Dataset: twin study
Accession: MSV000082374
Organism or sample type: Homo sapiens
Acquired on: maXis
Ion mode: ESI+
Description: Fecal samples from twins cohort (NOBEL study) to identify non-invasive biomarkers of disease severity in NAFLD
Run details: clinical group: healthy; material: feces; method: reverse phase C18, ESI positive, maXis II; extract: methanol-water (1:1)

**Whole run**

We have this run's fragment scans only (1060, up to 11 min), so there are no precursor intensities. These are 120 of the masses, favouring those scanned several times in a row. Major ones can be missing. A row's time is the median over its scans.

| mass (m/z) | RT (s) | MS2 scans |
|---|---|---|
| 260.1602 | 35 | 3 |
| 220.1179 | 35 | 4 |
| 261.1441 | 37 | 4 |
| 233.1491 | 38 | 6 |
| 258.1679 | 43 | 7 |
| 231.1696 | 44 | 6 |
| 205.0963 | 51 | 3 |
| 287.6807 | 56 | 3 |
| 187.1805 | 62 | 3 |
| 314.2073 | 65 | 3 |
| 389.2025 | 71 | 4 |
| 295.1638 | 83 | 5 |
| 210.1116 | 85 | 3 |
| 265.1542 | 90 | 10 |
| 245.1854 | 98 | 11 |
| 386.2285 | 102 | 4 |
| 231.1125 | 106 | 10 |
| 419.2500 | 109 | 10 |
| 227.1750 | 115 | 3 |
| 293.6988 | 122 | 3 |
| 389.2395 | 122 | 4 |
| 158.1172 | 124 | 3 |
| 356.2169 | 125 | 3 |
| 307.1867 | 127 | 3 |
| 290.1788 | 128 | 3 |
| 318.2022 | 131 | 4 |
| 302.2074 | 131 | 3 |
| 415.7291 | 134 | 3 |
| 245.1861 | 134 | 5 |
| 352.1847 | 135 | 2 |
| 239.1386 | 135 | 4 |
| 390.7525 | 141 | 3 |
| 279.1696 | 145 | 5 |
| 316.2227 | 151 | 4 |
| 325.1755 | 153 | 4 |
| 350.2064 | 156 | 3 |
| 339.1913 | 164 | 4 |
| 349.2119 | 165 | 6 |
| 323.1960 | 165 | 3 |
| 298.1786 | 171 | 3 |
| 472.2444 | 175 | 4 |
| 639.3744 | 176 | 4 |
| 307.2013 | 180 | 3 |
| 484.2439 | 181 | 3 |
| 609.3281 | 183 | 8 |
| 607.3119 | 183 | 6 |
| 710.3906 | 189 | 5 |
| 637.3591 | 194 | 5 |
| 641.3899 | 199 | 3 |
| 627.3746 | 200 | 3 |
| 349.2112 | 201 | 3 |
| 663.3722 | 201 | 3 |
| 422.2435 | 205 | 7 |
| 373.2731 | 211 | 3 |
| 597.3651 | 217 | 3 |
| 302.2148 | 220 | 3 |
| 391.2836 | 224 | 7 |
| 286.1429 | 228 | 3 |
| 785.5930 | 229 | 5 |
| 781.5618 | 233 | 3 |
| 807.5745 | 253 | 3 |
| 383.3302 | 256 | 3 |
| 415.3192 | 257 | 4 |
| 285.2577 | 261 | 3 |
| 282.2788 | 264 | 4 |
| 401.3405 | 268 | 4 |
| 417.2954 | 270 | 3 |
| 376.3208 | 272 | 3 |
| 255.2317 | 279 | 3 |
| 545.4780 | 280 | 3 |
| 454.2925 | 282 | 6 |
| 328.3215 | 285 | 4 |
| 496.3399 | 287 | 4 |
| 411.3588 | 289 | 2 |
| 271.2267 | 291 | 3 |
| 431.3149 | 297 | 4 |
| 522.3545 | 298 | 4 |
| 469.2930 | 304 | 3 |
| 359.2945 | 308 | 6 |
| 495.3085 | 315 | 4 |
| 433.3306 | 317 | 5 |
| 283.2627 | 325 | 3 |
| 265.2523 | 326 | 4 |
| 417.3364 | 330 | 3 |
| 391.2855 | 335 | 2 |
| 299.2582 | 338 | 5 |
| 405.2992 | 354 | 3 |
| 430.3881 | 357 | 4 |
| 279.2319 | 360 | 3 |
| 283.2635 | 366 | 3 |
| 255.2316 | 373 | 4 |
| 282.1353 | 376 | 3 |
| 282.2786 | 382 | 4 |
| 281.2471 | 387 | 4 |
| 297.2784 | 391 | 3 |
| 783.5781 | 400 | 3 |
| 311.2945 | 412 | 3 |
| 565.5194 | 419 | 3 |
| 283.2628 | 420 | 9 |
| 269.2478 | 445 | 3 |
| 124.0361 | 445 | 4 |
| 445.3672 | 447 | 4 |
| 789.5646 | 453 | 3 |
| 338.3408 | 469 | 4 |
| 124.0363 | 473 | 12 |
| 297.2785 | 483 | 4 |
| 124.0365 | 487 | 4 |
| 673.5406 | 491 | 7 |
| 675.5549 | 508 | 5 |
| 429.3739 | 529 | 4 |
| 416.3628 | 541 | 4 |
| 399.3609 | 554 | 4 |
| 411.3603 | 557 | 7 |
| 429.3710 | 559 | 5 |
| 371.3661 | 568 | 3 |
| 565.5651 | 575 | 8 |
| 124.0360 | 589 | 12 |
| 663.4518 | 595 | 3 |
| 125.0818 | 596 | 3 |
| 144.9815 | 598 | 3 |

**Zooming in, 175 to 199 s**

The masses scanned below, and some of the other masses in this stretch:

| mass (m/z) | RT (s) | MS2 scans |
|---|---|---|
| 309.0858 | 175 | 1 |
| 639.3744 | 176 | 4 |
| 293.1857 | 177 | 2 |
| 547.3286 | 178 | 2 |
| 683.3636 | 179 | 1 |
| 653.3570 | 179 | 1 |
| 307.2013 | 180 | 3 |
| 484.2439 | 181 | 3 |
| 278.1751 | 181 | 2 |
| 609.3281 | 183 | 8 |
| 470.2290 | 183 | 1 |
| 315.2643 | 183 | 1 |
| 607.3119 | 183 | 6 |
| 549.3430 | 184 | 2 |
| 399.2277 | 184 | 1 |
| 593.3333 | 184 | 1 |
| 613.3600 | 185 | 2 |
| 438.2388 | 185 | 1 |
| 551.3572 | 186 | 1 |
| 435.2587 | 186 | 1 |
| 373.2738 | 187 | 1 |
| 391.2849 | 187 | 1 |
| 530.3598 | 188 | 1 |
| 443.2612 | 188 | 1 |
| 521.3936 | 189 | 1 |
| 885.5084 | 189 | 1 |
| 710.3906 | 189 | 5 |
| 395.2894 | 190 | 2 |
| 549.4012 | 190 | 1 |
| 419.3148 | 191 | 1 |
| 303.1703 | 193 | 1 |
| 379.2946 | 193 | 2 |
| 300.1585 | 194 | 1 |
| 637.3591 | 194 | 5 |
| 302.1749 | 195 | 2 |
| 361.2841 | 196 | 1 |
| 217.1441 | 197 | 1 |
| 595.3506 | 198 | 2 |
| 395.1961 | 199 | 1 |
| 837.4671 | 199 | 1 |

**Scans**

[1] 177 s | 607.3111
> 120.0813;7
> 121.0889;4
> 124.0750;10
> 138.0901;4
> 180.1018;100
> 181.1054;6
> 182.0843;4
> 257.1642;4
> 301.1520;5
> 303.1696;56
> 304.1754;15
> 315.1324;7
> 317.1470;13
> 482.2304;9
Ion C33H43N4O7+, likely [M+H]+ of C33H42N4O7; structure open. (p = 0.87). Class: Tetrapyrroles and derivatives.
Assigned peaks:
- 482.2304 = C31H32NO4+
- 317.1470 = C17H21N2O4+
- 315.1324 = C17H19N2O4+
- 303.1696 = C17H23N2O3+
- 301.1520 = C17H21N2O3+
- 180.1018 = C10H14NO2+
- 138.0901 = C8H12NO+
- 124.0750 = C7H10NO+
- 120.0813 = C8H10N+

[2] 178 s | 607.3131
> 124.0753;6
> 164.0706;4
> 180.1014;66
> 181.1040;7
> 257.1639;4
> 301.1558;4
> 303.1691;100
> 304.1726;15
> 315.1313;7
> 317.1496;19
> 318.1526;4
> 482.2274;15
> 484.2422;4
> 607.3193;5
Ion C33H43N4O7+, likely [M+H]+ of C33H42N4O7; structure open. (p = 0.87). Class: Tetrapyrroles and derivatives.
Assigned peaks:
- 484.2422 = C26H34N3O6+ loss of C7H9NO
- 482.2274 = C26H32N3O6+ loss of C7H11NO
- 317.1496 = C17H21N2O4+
- 315.1313 = C17H19N2O4+
- 303.1691 = C17H23N2O3+
- 257.1639 = C16H21N2O+
- 180.1014 = C10H14NO2+
- 164.0706 = C9H10NO2+
- 124.0753 = C7H10NO+

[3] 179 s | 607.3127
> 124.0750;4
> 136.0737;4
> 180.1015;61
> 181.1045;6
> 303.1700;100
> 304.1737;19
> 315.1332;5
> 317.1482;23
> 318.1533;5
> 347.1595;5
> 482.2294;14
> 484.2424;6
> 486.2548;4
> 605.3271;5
Ion C33H43N4O7+, likely [M+H]+ of C33H42N4O7; structure open. (p = 0.85). Class: Tetrapyrroles and derivatives.
Assigned peaks:
- 484.2424 = C26H34N3O6+ loss of C7H9NO
- 347.1595 = C18H23N2O5+
- 317.1482 = C17H21N2O4+
- 315.1332 = C17H19N2O4+
- 303.1700 = C17H23N2O3+
- 180.1015 = C10H14NO2+
- 124.0750 = C7H10NO+

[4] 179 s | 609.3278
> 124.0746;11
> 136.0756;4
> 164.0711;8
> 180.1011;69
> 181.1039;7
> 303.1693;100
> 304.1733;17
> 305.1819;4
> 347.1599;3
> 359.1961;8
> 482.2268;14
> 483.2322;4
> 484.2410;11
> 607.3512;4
Ion C33H45N4O7+, likely [M+H]+ of C33H44N4O7; structure open. (p = 0.83). Class: Tetrapyrroles and derivatives.
Assigned peaks:
- 484.2410 = C26H34N3O6+ loss of C7H11NO
- 482.2268 = C26H32N3O6+ loss of C7H13NO
- 359.1961 = C20H27N2O4+
- 303.1693 = C17H23N2O3+
- 180.1011 = C10H14NO2+
- 124.0746 = C7H10NO+

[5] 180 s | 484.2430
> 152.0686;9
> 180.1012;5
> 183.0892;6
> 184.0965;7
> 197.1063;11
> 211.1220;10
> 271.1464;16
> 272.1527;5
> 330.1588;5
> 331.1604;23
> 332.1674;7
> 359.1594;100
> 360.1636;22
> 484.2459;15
Tentative composition C26H34N3O6+. (p = 0.66).
Assigned peaks:
- 359.1594 = C19H23N2O5+ loss of C7H11NO
- 271.1464 = C21H19+
- 211.1220 = C14H15N2+
- 197.1063 = C13H13N2+
- 184.0965 = C9H14NO3+
- 180.1012 = C10H14NO2+

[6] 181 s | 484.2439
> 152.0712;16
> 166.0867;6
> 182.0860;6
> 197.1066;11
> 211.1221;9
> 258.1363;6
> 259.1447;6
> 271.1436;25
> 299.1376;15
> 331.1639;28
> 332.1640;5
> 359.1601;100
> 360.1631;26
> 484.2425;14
Tentative composition C26H34N3O6+. (p = 0.66).
Assigned peaks:
- 484.2425 = precursor
- 359.1601 = C19H23N2O5+ loss of C7H11NO
- 332.1640 = C22H22NO2+ loss of C4H12N2O4
- 331.1639 = C18H23N2O4+ loss of C8H11NO2
- 299.1376 = C17H19N2O3+ loss of C9H15NO3
- 271.1436 = C16H19N2O2+
- 211.1221 = C14H15N2+
- 197.1066 = C13H13N2+

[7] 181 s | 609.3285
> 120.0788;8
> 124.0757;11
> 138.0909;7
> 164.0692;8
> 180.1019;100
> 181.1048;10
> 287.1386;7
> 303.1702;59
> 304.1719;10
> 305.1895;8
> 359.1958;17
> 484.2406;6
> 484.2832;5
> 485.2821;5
Ion C33H45N4O7+, likely [M+H]+ of C33H44N4O7; structure open. (p = 0.83). Class: Tetrapyrroles and derivatives.
Assigned peaks:
- 484.2832 = C32H38NO3+ loss of CH7N3O4
- 484.2406 = C26H34N3O6+ loss of C7H11NO
- 359.1958 = C20H27N2O4+
- 305.1895 = C22H25O+
- 303.1702 = C17H23N2O3+
- 287.1386 = C16H19N2O3+
- 180.1019 = C10H14NO2+
- 164.0692 = C9H10NO2+
- 138.0909 = C8H12NO+
- 124.0757 = C7H10NO+

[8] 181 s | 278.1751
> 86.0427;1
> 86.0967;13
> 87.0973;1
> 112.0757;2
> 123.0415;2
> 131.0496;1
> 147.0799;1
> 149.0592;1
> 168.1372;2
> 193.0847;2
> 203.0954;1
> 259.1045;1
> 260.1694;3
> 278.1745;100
[M+H]+ of C16H23NO3, probably O=C(CCCCc1ccc(O)c(O)c1)N1CCCCC1. (p = 0.76). Class: Piperidines.
Ranked candidates for C16H23NO3 [M+H]+:
- O=C(CCCCc1ccc(O)c(O)c1)N1CCCCC1 (76%)
- none of these (24%)
Assigned peaks:
- 278.1745 = precursor
- 193.0847 = C11H13O3+ loss of C5H11N
- 168.1372 = C10H18NO+ loss of C6H6O2
- 149.0592 = C9H9O2+ loss of C7H15NO
- 147.0799 = C10H11O+ loss of C6H13NO2
- 112.0757 = C6H10NO+ loss of C10H14O2
- 86.0967 = C5H12N+ loss of C11H12O3

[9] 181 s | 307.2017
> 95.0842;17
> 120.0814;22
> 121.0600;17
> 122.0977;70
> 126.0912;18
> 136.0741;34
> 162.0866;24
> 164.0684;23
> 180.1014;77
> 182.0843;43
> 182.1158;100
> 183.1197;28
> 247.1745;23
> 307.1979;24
Tentative composition C17H27N2O3+. Some main peaks are unassigned, so the spectrum may be mixed.

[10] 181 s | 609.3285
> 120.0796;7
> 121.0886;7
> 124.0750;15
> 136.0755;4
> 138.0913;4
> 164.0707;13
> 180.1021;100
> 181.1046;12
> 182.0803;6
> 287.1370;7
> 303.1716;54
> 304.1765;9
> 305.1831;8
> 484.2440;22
Ion C33H45N4O7+, likely [M+H]+ of C33H44N4O7; structure open. (p = 0.84). Class: Tetrapyrroles and derivatives.
Assigned peaks:
- 305.1831 = C17H25N2O3+
- 287.1370 = C16H19N2O3+
- 182.0803 = C9H12NO3+
- 180.1021 = C10H14NO2+
- 164.0707 = C9H10NO2+
- 124.0750 = C7H10NO+
- 120.0796 = C8H10N+

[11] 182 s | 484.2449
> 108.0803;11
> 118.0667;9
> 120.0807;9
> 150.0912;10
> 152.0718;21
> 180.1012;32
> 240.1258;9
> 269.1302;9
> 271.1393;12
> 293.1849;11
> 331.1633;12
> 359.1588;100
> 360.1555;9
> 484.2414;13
By mass alone: 150.0912 C9H12NO+, 120.0807 C8H10N+, 108.0803 C7H10N+.

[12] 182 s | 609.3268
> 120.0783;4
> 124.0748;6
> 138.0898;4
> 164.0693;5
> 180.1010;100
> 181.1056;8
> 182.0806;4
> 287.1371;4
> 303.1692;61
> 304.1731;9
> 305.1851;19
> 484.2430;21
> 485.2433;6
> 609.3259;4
Ion C33H45N4O7+, likely [M+H]+ of C33H44N4O7; structure open. (p = 0.85). Class: Tetrapyrroles and derivatives.
Assigned peaks:
- 609.3259 = precursor
- 485.2433 = C30H33N2O4+
- 305.1851 = C17H25N2O3+
- 303.1692 = C17H23N2O3+
- 180.1010 = C10H14NO2+
- 164.0693 = C9H10NO2+
- 124.0748 = C7H10NO+

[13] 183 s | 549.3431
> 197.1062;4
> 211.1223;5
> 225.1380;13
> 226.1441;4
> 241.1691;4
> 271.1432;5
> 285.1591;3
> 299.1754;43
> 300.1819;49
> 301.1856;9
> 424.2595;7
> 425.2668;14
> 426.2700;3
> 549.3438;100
Ion C32H45N4O4+, likely [M+H]+ of C32H44N4O4; structure open. (p = 0.88). Class: Tetrapyrroles and derivatives. This scan alone may not settle the call.
Assigned peaks:
- 549.3438 = precursor
- 425.2668 = C27H37O4+ loss of C5H8N4
- 300.1819 = C18H24N2O2+•
- 299.1754 = C18H23N2O2+
- 285.1591 = C17H21N2O2+
- 271.1432 = C16H19N2O2+
- 241.1691 = C16H21N2+
- 225.1380 = C15H17N2+
- 211.1223 = C14H15N2+
- 197.1062 = C13H13N2+

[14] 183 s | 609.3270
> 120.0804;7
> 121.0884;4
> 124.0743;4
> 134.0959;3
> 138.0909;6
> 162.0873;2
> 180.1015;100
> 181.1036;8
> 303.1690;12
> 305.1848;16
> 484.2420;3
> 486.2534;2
Tentative composition C33H45N4O7+. (p = 0.85). Class: Tetrapyrroles and derivatives. This scan alone may not settle the call.
Assigned peaks:
- 305.1848 = C17H25N2O3+
- 303.1690 = C17H23N2O3+
- 180.1015 = C10H14NO2+
- 138.0909 = C8H12NO+
- 120.0804 = C8H10N+

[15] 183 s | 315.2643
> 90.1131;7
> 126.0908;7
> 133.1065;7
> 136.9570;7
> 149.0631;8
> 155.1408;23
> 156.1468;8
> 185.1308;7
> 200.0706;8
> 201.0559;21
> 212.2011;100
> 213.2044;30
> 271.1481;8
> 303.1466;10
Composition C17H35N2O3+; not identified further. This scan alone may not settle the call. (p = 0.95).
Ranked candidates for C17H34N2O3 [M+H]+:
- 2-[3-(decanoylamino)propyl-dimethylazaniumyl]acetate, CCCCCCCCCC(=O)NCCC[N+](C)(C)CC(=O)[O-] (43%)
- none of these (57%)
Assigned peaks:
- 212.2011 = C13H26NO+ loss of C4H9NO2
- 126.0908 = C7H12NO+ loss of C10H23NO2

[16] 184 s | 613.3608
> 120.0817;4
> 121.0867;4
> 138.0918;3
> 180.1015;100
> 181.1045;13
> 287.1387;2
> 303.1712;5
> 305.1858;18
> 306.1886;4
Tentative composition C33H49N4O7+. (p = 0.70). Class: Tetrapyrroles and derivatives.
Assigned peaks:
- 305.1858 = C17H25N2O3+
- 180.1015 = C10H14NO2+

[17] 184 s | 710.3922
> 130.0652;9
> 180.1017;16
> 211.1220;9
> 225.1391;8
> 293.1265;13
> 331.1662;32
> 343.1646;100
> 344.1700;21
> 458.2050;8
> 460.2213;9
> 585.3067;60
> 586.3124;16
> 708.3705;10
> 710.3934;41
Tentative composition C41H52N5O6+. (p = 0.53).
Assigned peaks:
- 710.3934 = precursor
- 460.2213 = C27H30N3O4+
- 458.2050 = C27H28N3O4+
- 343.1646 = C19H23N2O4+
- 293.1265 = C18H17N2O2+
- 211.1220 = C14H15N2+
- 180.1017 = C10H14NO2+
- 130.0652 = C9H8N+

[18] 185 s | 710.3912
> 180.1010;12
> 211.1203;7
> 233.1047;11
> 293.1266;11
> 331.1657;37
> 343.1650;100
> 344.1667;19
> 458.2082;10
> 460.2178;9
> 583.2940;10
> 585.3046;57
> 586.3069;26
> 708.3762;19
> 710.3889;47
Tentative composition C41H52N5O6+. (p = 0.53).
Assigned peaks:
- 710.3889 = precursor
- 585.3046 = C34H41N4O5+ loss of C7H11NO
- 583.2940 = C39H39N2O3+
- 460.2178 = C22H30N5O6+
- 343.1650 = C19H23N2O4+
- 293.1266 = C18H17N2O2+
- 233.1047 = C13H15NO3+•
- 180.1010 = C10H14NO2+

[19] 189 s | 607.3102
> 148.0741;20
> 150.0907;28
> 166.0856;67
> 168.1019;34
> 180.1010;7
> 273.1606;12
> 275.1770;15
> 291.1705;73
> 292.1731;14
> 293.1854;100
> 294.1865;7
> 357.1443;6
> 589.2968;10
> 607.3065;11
Ion C33H43N4O7+, likely [M+H]+ of C33H42N4O7; structure open. (p = 0.71).
Assigned peaks:
- 607.3065 = precursor
- 589.2968 = C33H41N4O6+ loss of H2O
- 357.1443 = C19H21N2O5+
- 293.1854 = C16H25N2O3+
- 291.1705 = C16H23N2O3+
- 275.1770 = C21H23+
- 180.1010 = C10H14NO2+
- 168.1019 = C9H14NO2+
- 166.0856 = C9H12NO2+
- 150.0907 = C9H12NO+

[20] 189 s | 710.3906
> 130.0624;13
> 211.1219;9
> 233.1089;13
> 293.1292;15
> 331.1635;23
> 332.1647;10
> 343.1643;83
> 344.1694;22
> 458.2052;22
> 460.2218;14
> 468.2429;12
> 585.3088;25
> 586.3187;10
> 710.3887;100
Tentative composition C41H52N5O6+. (p = 0.53).
Assigned peaks:
- 710.3887 = precursor
- 586.3187 = C39H42N2O3+•
- 585.3088 = C39H41N2O3+
- 468.2429 = C35H32O+•
- 460.2218 = C27H30N3O4+
- 458.2052 = C27H28N3O4+
- 343.1643 = C19H23N2O4+
- 331.1635 = C18H23N2O4+
- 211.1219 = C14H15N2+

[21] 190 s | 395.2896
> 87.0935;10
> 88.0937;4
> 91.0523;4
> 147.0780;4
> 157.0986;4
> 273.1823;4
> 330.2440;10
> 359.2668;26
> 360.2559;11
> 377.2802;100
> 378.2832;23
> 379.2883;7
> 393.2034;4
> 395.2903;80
Ion C22H39N2O4+, likely [M+H]+ of C22H38N2O4; structure open. This scan alone may not settle the call. (p = 0.73).
Assigned peaks:
- 395.2903 = precursor
- 377.2802 = C22H37N2O3+ loss of H2O
- 359.2668 = C22H35N2O2+ loss of 2 H2O

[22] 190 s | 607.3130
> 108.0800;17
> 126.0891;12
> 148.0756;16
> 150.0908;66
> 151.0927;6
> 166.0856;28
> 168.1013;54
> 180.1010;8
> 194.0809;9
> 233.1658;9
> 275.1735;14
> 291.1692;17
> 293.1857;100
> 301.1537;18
Ion C33H43N4O7+, likely [M+H]+ of C33H42N4O7; structure open. (p = 0.72).
Assigned peaks:
- 301.1537 = C17H21N2O3+
- 293.1857 = C16H25N2O3+
- 291.1692 = C16H23N2O3+
- 275.1735 = C16H23N2O2+
- 194.0809 = C10H12NO3+
- 180.1010 = C10H14NO2+
- 168.1013 = C9H14NO2+
- 166.0856 = C9H12NO2+
- 150.0908 = C9H12NO+
- 148.0756 = C9H10NO+
- 108.0800 = C7H10N+

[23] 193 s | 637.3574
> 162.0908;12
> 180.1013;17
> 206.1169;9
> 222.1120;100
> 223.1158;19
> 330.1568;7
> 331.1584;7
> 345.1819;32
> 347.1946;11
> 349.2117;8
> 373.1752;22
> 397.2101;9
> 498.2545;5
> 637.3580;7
Ion C35H49N4O7+, likely [M+H]+ of C35H48N4O7; structure open. (p = 0.73).
Assigned peaks:
- 637.3580 = precursor
- 498.2545 = C27H36N3O6+ loss of C8H13NO
- 397.2101 = C23H29N2O4+
- 373.1752 = C20H25N2O5+
- 349.2117 = C19H29N2O4+
- 347.1946 = C19H27N2O4+
- 331.1584 = C13H23N4O6+
- 222.1120 = C12H16NO3+
- 206.1169 = C12H16NO2+
- 180.1013 = C10H14NO2+
- 162.0908 = C10H12NO+

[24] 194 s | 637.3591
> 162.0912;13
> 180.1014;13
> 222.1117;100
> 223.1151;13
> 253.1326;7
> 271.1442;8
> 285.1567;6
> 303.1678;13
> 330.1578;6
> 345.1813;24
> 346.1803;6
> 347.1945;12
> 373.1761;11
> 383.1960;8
Ion C35H49N4O7+, likely [M+H]+ of C35H48N4O7; structure open. (p = 0.72).
Assigned peaks:
- 383.1960 = C22H27N2O4+
- 347.1945 = C19H27N2O4+
- 346.1803 = C23H24NO2+
- 330.1578 = C21H20N3O+
- 303.1678 = C17H23N2O3+
- 271.1442 = C16H19N2O2+
- 253.1326 = C16H17N2O+
- 222.1117 = C12H16NO3+
- 180.1014 = C10H14NO2+
- 162.0912 = C10H12NO+

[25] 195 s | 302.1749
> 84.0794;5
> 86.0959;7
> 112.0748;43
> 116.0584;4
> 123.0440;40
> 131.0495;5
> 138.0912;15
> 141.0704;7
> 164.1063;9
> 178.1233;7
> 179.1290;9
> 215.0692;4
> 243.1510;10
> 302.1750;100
Ion C18H24NO3+, likely [M+H]+ of C18H23NO3; structure open. (p = 0.83).
Ranked candidates for C18H23NO3 [M+H]+:
- O=C(C=CC=CCCc1ccc(O)c(O)c1)N1CCCCC1 (in silico) (17%)
- none of these (83%)
Assigned peaks:
- 302.1750 = precursor
- 215.0692 = C13H11O3+ loss of C5H13N
- 179.1290 = C11H17NO+•
- 164.1063 = C10H14NO+ loss of C8H10O2
- 138.0912 = C8H12NO+ loss of C10H12O2
- 131.0495 = C9H7O+ loss of C9H17NO2
- 123.0440 = C7H7O2+ loss of C11H17NO
- 112.0748 = C6H10NO+ loss of C12H14O2
- 86.0959 = C5H12N+
- 84.0794 = C5H10N+

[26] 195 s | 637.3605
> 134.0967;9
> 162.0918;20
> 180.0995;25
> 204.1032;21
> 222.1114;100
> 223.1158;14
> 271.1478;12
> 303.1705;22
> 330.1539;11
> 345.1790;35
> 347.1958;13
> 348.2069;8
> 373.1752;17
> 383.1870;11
Tentative composition C35H49N4O7+. This scan alone may not settle the call. (p = 0.81).
Assigned peaks:
- 383.1870 = C26H25NO2+•
- 373.1752 = C20H25N2O5+
- 347.1958 = C19H27N2O4+
- 345.1790 = C19H25N2O4+
- 330.1539 = C15H24NO7+
- 303.1705 = C17H23N2O3+
- 222.1114 = C12H16NO3+
- 134.0967 = C9H12N+

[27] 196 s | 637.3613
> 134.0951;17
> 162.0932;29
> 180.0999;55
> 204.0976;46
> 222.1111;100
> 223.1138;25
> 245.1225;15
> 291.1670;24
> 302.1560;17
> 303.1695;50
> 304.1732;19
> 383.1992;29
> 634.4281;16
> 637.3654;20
Tentative composition C35H49N4O7+. This scan alone may not settle the call. (p = 0.79).
Assigned peaks:
- 383.1992 = C27H27O2+
- 303.1695 = C17H23N2O3+
- 302.1560 = C12H22N4O5+•
- 245.1225 = C9H17N4O4+
- 222.1111 = C12H16NO3+
- 204.0976 = C7H14N3O4+
- 180.0999 = C8H12N4O+•
- 134.0951 = C9H12N+

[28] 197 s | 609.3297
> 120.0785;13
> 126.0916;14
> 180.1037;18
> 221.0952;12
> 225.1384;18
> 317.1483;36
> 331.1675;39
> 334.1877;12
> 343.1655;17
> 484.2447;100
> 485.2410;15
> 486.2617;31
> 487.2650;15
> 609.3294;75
Ion C33H45N4O7+, likely [M+H]+ of C33H44N4O7; structure open. This scan alone may not settle the call. (p = 0.71).
Assigned peaks:
- 609.3294 = precursor
- 486.2617 = C31H36NO4+ loss of C2H9N3O3
- 485.2410 = C30H33N2O4+
- 343.1655 = C19H23N2O4+
- 334.1877 = C18H26N2O4+•
- 331.1675 = C23H23O2+
- 317.1483 = C17H21N2O4+
- 225.1384 = C15H17N2+
- 221.0952 = C16H13O+
- 126.0916 = C7H12NO+

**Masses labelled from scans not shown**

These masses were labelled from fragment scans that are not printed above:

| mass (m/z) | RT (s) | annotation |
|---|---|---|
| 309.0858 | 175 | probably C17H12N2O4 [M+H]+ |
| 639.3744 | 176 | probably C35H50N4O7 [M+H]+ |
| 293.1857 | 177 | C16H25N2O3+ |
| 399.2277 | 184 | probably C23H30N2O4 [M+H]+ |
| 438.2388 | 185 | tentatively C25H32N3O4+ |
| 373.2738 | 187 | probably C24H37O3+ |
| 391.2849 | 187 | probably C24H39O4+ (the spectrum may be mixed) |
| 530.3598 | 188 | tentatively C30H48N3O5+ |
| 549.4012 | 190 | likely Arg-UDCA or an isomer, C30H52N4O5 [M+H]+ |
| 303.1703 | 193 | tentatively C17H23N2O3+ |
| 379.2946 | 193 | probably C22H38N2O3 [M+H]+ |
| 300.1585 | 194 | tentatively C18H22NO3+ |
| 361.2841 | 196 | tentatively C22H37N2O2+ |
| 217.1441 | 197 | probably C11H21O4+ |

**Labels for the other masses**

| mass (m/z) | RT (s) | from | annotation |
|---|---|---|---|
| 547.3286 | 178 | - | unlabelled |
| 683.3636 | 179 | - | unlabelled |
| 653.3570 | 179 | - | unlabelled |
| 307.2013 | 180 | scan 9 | tentatively C17H27N2O3+ (the spectrum may be mixed) |
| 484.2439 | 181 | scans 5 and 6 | tentatively C26H34N3O6+ |
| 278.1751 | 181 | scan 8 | likely O=C(CCCCc1ccc(O)c(O)c1)N1CCCCC1, C16H23NO3 [M+H]+ |
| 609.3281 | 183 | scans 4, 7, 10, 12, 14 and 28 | probably C33H44N4O7 [M+H]+ |
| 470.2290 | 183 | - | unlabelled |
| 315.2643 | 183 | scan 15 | probably C17H35N2O3+ |
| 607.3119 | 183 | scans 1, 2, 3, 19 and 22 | probably C33H42N4O7 [M+H]+ |
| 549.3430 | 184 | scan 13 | probably C32H44N4O4 [M+H]+ |
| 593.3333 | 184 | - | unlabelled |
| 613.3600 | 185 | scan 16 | tentatively C33H49N4O7+ |
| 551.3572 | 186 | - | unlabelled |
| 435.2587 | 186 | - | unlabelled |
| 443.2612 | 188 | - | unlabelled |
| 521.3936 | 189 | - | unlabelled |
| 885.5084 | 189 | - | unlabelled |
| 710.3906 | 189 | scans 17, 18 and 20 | tentatively C41H52N5O6+ |
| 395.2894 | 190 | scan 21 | probably C22H38N2O4 [M+H]+ |
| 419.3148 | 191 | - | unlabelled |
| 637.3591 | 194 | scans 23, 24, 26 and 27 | probably C35H48N4O7 [M+H]+ |
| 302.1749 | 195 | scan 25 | probably C18H23NO3 [M+H]+ |
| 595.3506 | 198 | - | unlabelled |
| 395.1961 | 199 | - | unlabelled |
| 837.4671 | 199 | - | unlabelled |